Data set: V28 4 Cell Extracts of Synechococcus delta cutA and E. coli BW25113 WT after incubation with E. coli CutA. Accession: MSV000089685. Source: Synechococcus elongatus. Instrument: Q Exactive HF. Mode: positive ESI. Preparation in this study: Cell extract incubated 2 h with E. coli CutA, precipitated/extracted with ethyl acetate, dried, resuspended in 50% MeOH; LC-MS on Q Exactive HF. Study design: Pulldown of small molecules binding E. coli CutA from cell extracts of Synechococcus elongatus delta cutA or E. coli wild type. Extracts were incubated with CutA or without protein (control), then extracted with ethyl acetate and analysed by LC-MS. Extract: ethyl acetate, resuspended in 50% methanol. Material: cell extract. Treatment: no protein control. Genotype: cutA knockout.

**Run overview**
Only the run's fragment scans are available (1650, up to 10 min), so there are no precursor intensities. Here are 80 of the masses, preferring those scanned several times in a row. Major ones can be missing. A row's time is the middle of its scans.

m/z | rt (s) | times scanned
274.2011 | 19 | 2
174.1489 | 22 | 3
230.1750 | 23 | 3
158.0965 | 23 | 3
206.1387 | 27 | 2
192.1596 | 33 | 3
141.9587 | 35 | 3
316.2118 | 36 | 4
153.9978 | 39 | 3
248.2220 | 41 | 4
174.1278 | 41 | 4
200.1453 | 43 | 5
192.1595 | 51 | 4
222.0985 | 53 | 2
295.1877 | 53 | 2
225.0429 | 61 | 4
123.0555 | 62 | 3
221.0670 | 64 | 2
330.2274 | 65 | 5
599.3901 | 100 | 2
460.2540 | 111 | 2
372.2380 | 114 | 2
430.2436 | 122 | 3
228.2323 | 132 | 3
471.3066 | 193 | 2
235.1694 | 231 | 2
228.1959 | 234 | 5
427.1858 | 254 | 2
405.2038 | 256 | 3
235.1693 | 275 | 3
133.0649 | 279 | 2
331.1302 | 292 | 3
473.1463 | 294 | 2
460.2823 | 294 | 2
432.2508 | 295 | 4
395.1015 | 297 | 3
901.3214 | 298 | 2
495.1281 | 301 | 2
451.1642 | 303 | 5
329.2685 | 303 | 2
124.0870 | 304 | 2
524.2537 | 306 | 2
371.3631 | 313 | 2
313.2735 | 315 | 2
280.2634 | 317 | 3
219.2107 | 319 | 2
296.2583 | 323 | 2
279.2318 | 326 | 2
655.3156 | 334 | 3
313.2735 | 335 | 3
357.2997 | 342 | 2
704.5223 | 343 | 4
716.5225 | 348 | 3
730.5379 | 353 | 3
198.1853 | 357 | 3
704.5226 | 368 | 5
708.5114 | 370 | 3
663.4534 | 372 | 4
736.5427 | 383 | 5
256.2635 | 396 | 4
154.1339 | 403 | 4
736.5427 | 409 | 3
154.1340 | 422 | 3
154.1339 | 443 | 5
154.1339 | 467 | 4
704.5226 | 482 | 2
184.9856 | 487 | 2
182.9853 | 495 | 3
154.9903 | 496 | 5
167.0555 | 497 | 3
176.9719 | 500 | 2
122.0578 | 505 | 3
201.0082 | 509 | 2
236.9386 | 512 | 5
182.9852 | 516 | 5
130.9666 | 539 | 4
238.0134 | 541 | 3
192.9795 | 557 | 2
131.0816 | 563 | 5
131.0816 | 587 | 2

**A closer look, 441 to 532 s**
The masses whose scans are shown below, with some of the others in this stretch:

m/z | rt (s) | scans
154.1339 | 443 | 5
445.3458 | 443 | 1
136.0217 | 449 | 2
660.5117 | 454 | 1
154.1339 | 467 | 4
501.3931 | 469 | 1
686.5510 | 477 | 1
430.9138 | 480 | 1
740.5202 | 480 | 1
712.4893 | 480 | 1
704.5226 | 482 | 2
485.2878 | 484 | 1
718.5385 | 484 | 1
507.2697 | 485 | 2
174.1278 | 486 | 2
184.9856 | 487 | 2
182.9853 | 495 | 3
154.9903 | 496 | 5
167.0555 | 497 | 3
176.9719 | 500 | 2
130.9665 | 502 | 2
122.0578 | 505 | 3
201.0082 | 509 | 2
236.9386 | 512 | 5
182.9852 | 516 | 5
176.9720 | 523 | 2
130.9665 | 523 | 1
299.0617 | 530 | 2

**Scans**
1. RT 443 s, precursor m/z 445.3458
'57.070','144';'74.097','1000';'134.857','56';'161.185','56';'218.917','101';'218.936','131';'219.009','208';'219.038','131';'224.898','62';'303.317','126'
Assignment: Small ions: 74.097 C4H12N+, 57.070 C4H9+. Formula candidates: C24H49N2O3S+, score 0.18.

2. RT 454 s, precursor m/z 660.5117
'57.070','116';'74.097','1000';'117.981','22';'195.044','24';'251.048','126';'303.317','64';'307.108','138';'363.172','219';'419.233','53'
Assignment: Small ions: 74.097 C4H12N+, 57.070 C4H9+.

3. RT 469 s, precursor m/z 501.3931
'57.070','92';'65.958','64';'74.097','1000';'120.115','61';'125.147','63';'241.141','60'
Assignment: Small ions: 74.097 C4H12N+, 57.070 C4H9+.

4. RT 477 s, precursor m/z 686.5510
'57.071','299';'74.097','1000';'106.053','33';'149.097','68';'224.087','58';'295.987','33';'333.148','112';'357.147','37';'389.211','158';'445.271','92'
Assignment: Small ions: 149.097 C10H13O+, 74.097 C4H12N+, 57.071 C4H9+.

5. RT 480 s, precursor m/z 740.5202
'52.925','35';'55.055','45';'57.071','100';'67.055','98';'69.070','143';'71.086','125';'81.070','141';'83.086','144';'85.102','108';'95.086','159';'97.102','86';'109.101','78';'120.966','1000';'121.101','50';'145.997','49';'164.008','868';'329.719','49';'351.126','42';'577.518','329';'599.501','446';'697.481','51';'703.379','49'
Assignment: Peaks explained: 577.518 C35H70NaO4+, 164.008 C2H8NNaO4P+, 95.086 C7H11+. Tentative composition C39H76NNaO8P+.

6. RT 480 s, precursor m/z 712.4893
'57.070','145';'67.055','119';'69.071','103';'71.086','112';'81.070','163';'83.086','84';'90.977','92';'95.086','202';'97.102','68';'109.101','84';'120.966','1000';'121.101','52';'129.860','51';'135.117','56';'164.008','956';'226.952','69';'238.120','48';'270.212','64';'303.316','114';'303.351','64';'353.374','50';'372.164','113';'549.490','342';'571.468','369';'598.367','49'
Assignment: Fragment formulas: 549.490 C35H65O4+, 164.008 C2H8NNaO4P+, 95.086 C7H11+. The ion is C37H72NNaO8P+. Likely class: Glycerophospholipids.

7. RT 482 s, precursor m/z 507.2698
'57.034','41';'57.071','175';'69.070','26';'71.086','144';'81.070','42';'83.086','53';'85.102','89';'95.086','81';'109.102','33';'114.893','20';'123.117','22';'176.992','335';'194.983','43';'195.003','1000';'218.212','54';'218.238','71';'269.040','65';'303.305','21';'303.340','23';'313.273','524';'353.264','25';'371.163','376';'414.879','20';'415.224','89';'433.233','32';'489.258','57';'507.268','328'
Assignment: Assigned product ions: 195.003 C3H9NaO6P+, 176.992 C3H7NaO5P+, 71.086 C5H11+, 57.071 C4H9+. Likely the lipid LPG 16:0 (C22H45O9P, [M+Na]+).

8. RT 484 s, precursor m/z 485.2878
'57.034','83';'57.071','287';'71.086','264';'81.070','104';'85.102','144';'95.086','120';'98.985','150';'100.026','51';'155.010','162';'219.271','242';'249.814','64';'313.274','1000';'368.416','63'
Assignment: Comes out with scan 7, and together they fit one molecule, C22H45O9P, as [M+Na]+ there and [M+H]+ here. Fragments: 313.274 C19H37O3+, 155.010 C3H8O5P+, 98.985 H4O4P+, 85.102 C6H13+, 71.086 C5H11+, 57.071 C4H9+. Tentatively the lipid LPG 16:0 (C22H45O9P, [M+H]+).

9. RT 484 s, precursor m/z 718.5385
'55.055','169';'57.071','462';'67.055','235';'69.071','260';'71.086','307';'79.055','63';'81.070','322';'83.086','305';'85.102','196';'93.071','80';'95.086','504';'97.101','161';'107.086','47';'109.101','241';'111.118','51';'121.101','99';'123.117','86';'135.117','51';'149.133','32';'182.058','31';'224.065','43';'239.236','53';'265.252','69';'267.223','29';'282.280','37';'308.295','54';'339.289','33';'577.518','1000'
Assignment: Assigned product ions: 95.086 C7H11+, 81.070 C6H9+, 57.071 C4H9+. Fragments are those of a phosphatidylethanolamine. Mass fits PE 34:1, C39H76NO8P, as [M+H]+.

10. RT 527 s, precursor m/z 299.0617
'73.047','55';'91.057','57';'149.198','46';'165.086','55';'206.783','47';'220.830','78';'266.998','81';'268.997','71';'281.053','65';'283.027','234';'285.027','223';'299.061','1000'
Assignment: Likely metal adduct ion.

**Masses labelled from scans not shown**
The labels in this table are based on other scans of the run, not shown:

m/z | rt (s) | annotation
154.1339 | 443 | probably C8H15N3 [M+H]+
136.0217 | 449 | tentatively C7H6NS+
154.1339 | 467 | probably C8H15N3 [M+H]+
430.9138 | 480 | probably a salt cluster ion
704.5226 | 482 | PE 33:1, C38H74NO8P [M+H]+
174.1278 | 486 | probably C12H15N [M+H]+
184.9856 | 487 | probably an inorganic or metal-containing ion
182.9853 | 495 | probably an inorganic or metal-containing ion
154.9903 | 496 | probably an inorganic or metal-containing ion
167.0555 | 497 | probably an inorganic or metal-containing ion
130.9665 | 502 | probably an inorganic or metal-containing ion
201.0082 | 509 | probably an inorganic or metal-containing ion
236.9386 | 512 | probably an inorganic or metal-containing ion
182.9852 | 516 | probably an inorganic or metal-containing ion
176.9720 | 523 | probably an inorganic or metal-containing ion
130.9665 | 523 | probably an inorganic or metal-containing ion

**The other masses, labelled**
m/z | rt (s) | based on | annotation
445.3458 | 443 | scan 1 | unknown
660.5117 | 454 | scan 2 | unknown
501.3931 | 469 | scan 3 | unknown
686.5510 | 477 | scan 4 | unknown
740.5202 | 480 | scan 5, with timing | probably [M+Na]+ of the molecule that gives 718.5385 (PE 34:1)
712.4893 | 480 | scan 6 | C37H72NNaO8P+
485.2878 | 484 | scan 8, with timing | probably [M+H]+ of the molecule that gives 507.2697 (likely LPG 16:0)
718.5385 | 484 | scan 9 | PE 34:1, C39H76NO8P [M+H]+
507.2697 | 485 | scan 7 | likely LPG 16:0, C22H45O9P [M+Na]+
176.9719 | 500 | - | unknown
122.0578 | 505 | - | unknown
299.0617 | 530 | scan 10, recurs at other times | probably a metal adduct ion (perhaps background, or a peak's tail)

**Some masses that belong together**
- At 484 s, 2 masses probably come from one molecule, PE 34:1 (C39H76NO8P): 718.5385 [M+H]+ and 740.5202 [M+Na]+.
- At 485 s, 2 masses probably come from one molecule, likely LPG 16:0 (C22H45O9P): 507.2697 [M+Na]+ and 485.2878 [M+H]+.